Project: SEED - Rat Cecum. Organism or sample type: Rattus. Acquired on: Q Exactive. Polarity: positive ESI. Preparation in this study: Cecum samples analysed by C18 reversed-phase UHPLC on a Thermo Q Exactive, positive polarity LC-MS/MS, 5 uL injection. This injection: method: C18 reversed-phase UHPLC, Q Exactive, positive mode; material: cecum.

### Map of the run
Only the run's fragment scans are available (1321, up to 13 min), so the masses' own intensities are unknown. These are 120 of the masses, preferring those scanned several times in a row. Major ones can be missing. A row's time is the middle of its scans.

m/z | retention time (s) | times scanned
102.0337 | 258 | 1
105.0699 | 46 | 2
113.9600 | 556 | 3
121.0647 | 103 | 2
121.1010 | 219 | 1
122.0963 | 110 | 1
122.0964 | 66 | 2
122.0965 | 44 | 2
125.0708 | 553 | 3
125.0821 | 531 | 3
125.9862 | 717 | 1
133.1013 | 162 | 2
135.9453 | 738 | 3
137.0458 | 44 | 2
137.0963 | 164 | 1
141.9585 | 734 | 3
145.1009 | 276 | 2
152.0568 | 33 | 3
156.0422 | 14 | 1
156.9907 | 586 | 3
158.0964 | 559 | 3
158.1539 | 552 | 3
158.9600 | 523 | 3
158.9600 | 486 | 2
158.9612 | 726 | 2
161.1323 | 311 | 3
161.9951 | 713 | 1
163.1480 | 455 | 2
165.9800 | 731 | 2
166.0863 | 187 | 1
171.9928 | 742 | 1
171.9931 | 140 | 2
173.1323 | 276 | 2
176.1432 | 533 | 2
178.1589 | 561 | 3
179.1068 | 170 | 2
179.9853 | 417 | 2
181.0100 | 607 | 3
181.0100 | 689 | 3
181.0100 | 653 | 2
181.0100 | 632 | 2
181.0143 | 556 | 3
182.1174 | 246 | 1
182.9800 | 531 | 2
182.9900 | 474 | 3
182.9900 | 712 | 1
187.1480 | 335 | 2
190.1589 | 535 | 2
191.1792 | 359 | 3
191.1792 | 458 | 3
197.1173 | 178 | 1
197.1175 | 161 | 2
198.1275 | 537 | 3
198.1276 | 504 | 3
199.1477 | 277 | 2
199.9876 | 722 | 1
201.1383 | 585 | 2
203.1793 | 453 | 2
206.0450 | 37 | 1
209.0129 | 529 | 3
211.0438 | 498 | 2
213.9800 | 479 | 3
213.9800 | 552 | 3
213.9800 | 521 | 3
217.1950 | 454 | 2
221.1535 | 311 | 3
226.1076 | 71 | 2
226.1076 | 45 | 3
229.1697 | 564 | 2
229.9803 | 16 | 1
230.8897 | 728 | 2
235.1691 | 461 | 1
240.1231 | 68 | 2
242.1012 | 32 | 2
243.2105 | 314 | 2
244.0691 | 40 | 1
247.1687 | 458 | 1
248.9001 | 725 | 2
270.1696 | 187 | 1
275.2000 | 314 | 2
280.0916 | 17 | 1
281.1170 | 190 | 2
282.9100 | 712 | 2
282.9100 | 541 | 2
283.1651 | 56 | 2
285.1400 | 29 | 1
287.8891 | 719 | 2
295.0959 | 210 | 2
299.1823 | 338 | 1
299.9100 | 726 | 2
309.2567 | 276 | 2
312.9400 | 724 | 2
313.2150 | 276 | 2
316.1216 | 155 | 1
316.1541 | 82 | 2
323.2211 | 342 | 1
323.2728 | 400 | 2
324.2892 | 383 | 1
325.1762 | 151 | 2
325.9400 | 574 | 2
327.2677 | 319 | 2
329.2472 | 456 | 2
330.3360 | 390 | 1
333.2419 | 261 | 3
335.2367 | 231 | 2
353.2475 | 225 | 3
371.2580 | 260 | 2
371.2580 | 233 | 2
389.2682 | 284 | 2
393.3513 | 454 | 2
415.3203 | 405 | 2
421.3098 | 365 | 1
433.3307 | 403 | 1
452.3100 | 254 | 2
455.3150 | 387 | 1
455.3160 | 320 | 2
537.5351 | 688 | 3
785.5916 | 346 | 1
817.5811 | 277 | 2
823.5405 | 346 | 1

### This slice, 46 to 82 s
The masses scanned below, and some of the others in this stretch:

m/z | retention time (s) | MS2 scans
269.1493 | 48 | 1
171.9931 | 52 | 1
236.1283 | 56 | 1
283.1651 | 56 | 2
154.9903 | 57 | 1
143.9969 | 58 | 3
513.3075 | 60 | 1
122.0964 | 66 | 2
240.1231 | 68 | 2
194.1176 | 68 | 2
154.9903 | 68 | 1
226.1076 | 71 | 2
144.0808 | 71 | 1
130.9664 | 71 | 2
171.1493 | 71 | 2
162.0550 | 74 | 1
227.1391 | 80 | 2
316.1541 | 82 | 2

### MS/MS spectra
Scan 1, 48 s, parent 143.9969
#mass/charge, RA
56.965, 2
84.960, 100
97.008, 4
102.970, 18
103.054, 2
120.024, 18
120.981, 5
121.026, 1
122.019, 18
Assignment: Likely inorganic or metal-containing ion. A better scan would help confirm this. Confidence 0.75.

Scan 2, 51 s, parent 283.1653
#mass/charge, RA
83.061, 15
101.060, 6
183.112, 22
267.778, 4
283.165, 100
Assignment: Ion formula probably C14H23N2O4+. This ion alone may not settle the call. Confidence 0.88.
Fragment ions: m/z 83.061 C4H7N2+ | m/z 101.060 C5H9O2+ loss of C9H14N2O2 | m/z 183.112 C9H15N2O2+ loss of C5H8O2 | m/z 283.165 precursor

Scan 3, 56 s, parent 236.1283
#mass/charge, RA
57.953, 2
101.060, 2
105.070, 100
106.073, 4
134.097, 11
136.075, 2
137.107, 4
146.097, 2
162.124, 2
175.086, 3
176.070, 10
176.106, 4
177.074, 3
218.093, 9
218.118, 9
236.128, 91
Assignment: C13H18NO3+; most likely C13H17NO3 as [M+H]+. No structure assigned. Confidence 0.82.
Fragment ions: m/z 105.070 C8H9+ loss of C5H9NO3 | m/z 134.097 C9H12N+ loss of C4H6O3 | m/z 176.070 C10H10NO2+ loss of C3H8O | m/z 218.118 C13H16NO2+ loss of H2O | m/z 236.128 precursor

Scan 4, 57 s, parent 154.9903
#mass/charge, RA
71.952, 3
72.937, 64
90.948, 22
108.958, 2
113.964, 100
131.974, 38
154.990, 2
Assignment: Likely inorganic or metal-containing ion. Confidence 0.80.

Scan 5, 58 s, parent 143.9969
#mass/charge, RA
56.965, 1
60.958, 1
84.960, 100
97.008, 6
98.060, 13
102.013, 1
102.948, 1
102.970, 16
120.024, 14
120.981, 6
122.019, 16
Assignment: Likely inorganic or metal-containing ion. A better scan would help confirm this. Confidence 0.78.

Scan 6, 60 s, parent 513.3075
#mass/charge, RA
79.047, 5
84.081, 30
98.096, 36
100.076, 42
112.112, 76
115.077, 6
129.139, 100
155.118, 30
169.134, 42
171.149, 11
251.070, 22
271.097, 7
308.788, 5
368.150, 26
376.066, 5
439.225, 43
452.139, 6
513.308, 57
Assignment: Small ions: 169.134 C9H17N2O+, 155.118 C8H15N2O+, 129.139 C7H17N2+, 112.112 C7H14N+, 100.076 C5H10NO+, 98.096 C6H12N+, 84.081 C5H10N+. Possible markers: 84.081 (lysine or pipecolate immonium).

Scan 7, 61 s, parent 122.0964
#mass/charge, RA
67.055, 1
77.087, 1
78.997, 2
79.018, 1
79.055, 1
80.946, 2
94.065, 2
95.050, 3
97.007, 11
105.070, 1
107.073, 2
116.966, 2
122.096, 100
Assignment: Ion formula probably C8H12N+.

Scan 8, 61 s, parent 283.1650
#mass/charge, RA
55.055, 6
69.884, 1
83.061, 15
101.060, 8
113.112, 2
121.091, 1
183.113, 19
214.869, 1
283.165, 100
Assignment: Ion formula probably C14H23N2O4+. Confidence 0.62.
Fragment ions: m/z 55.055 C4H7+ | m/z 83.061 C4H7N2+ | m/z 101.060 C5H9O2+ loss of C9H14N2O2 | m/z 183.113 C9H15N2O2+ loss of C5H8O2 | m/z 283.165 precursor
Candidates for C14H23N2O4 [M]+, with the chance of each: Cc1n(CCCCC(=O)O)cc[n+]1CCCCC(=O)O (in silico) 16% | none of these 84%

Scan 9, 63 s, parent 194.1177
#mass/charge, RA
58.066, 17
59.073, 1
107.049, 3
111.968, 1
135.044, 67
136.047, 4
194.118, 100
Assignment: Tentatively (4-carboxyphenyl)methyl-trimethylazanium, C[N+](C)(C)Cc1ccc(C(=O)O)cc1 (C11H16NO2, [M]+). Confidence 0.58.
Fragment ions: m/z 58.066 C3H8N+ loss of C8H8O2 | m/z 107.049 C7H7O+ loss of C4H9NO | m/z 135.044 C8H7O2+ loss of C3H9N | m/z 194.118 precursor
Candidates for C11H16NO2 [M]+, with the chance of each: (4-carboxyphenyl)methyl-trimethylazanium, C[N+](C)(C)Cc1ccc(C(=O)O)cc1 58% | (3-carboxyphenyl)methyl-trimethylazanium, C[N+](C)(C)Cc1cccc(C(=O)O)c1 6% | none of these 36%

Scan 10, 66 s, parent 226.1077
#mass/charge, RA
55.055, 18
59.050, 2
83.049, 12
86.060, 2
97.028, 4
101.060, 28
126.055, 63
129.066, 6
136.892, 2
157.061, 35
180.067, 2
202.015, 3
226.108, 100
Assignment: Ion formula probably C11H16NO4+. Confidence 0.63.
Fragment ions: m/z 55.055 C4H7+ loss of C7H9NO4 | m/z 83.049 C5H7O+ loss of C6H9NO3 | m/z 97.028 C5H5O2+ loss of C6H11NO2 | m/z 101.060 C5H9O2+ loss of C6H7NO2 | m/z 126.055 C6H8NO2+ loss of C5H8O2 | m/z 226.108 precursor
Candidates for C11H15NO4 [M+H]+, with the chance of each: 5-(3-hydroxy-2-methyl-4-oxo-1-pyridinyl)pentanoic acid, Cc1c(O)c(=O)ccn1CCCCC(=O)O 35% | none of these 65%

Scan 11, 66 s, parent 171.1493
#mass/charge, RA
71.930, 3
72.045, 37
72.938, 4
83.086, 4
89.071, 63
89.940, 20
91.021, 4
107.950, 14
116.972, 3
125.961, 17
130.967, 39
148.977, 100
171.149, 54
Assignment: Ion formula probably C9H19N2O+. Much of the strong signal is not assigned to this ion.

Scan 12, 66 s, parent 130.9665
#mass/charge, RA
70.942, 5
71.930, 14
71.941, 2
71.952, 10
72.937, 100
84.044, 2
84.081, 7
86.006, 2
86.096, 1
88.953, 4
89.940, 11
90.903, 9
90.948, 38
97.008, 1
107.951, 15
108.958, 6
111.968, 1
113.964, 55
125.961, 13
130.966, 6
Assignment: Likely inorganic or metal-containing ion. Confidence 0.80.

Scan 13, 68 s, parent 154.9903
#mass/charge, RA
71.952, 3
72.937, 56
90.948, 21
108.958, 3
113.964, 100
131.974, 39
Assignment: Likely inorganic or metal-containing ion. Confidence 0.80.

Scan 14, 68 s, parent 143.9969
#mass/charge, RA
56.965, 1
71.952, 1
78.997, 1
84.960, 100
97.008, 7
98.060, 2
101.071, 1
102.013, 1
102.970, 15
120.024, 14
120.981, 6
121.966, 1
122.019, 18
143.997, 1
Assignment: Likely inorganic or metal-containing ion. A better scan would help confirm this. Confidence 0.75.

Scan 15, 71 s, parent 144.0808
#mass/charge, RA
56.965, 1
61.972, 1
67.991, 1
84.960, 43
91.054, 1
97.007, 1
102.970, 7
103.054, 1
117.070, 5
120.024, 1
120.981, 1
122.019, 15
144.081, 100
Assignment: Ion formula probably C10H10N+.

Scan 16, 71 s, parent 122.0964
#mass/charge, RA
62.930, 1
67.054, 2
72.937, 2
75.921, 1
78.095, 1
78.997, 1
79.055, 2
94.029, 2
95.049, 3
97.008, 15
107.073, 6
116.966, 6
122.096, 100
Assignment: Ion formula probably C8H12N+.

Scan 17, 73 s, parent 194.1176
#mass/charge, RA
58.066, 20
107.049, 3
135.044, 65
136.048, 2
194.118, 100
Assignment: Tentatively (4-carboxyphenyl)methyl-trimethylazanium, C[N+](C)(C)Cc1ccc(C(=O)O)cc1 (C11H16NO2, [M]+). Confidence 0.58.
Fragment ions: m/z 58.066 C3H8N+ loss of C8H8O2 | m/z 107.049 C7H7O+ loss of C4H9NO | m/z 135.044 C8H7O2+ loss of C3H9N | m/z 194.118 precursor
Candidates for C11H16NO2 [M]+, with the chance of each: (4-carboxyphenyl)methyl-trimethylazanium, C[N+](C)(C)Cc1ccc(C(=O)O)cc1 58% | (3-carboxyphenyl)methyl-trimethylazanium, C[N+](C)(C)Cc1cccc(C(=O)O)c1 6% | none of these 36%

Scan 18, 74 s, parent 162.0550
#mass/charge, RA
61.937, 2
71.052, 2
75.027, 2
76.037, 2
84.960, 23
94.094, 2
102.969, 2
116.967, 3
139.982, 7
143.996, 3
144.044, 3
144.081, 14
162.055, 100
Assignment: Ion formula C9H8NO2+; adduct and structure open. A better scan would help confirm this.

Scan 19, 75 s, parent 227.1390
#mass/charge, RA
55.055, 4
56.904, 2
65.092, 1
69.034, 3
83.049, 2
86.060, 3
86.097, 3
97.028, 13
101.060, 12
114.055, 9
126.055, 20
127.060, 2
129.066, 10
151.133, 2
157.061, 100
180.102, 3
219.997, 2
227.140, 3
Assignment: Tentatively pentobarbital, CCCC(C)C1(CC)C(=O)NC(=O)NC1=O (C11H18N2O3, [M+H]+). Confidence 0.62.
Fragment ions: m/z 55.055 C4H7+ loss of C7H12N2O3 | m/z 97.028 C5H5O2+ loss of C6H14N2O | m/z 101.060 C5H9O2+ loss of C6H10N2O | m/z 114.055 C5H8NO2+ loss of C6H11NO | m/z 126.055 C6H8NO2+ loss of C5H11NO | m/z 129.066 C5H9N2O2+ loss of C6H10O | m/z 157.061 C6H9N2O3+ loss of C5H10 | m/z 227.140 precursor
Candidates for C11H18N2O3 [M+H]+, with the chance of each: pentobarbital, CCCC(C)C1(CC)C(=O)NC(=O)NC1=O 62% | Amobarbital, CCC1(CCC(C)C)C(=O)N=C(O)NC1=O 14% | 5-ethyl-5-pentan-3-yl-1,3-diazinane-2,4,6-trione, CCC(CC)C1(CC)C(=O)NC(=O)NC1=O 8% | none of these 16%

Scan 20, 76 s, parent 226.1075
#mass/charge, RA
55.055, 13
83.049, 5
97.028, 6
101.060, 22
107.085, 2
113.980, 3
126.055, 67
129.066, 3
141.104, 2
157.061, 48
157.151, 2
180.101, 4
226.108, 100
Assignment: Ion formula probably C11H16NO4+. Confidence 0.63.
Fragment ions: m/z 55.055 C4H7+ loss of C7H9NO4 | m/z 83.049 C5H7O+ loss of C6H9NO3 | m/z 97.028 C5H5O2+ loss of C6H11NO2 | m/z 101.060 C5H9O2+ loss of C6H7NO2 | m/z 126.055 C6H8NO2+ loss of C5H8O2 | m/z 180.101 C10H14NO2+ loss of CH2O2 | m/z 226.108 precursor
Candidates for C11H15NO4 [M+H]+, with the chance of each: 5-(3-hydroxy-2-methyl-4-oxo-1-pyridinyl)pentanoic acid, Cc1c(O)c(=O)ccn1CCCCC(=O)O 35% | none of these 65%

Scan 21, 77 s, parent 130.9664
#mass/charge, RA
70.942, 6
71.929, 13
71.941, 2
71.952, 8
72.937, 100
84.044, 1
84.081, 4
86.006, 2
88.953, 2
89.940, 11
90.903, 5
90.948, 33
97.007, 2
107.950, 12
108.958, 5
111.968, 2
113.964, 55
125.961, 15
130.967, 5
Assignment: Likely inorganic or metal-containing ion. Confidence 0.80.

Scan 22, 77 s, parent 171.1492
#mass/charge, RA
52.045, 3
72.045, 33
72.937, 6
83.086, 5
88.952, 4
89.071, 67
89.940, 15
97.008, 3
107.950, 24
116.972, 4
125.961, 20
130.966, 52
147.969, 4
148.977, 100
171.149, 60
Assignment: Ion formula probably C9H19N2O+. Much of the strong signal is not assigned to this ion.

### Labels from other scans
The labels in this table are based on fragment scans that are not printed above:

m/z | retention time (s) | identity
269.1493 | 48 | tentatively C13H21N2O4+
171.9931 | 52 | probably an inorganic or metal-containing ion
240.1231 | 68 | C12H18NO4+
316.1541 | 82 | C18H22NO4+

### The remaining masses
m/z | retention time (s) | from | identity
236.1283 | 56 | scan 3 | probably C13H17NO3 [M+H]+
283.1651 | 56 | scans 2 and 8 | tentatively C14H23N2O4+
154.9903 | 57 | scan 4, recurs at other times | probably an inorganic or metal-containing ion (perhaps background, or a peak's tail)
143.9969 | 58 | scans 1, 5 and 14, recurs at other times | probably an inorganic or metal-containing ion (perhaps background, or a peak's tail)
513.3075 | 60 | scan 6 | unlabelled
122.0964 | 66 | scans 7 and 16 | tentatively C8H12N+
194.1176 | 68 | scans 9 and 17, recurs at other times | tentatively (4-carboxyphenyl)methyl-trimethylazanium, C11H16NO2 [M]+, usually a lab contaminant (perhaps background, or a peak's tail)
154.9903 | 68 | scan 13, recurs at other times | probably an inorganic or metal-containing ion (perhaps background, or a peak's tail)
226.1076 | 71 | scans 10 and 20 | tentatively C11H16NO4+
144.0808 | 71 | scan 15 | tentatively C10H10N+
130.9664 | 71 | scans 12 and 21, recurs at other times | probably an inorganic or metal-containing ion (perhaps background, or a peak's tail)
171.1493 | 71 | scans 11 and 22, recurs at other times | tentatively C9H19N2O+ (the spectrum may be mixed) (perhaps background, or a peak's tail)
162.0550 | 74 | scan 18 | probably C9H8NO2+
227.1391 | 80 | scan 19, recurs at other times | tentatively pentobarbital, C11H18N2O3 [M+H]+ (perhaps background, or a peak's tail)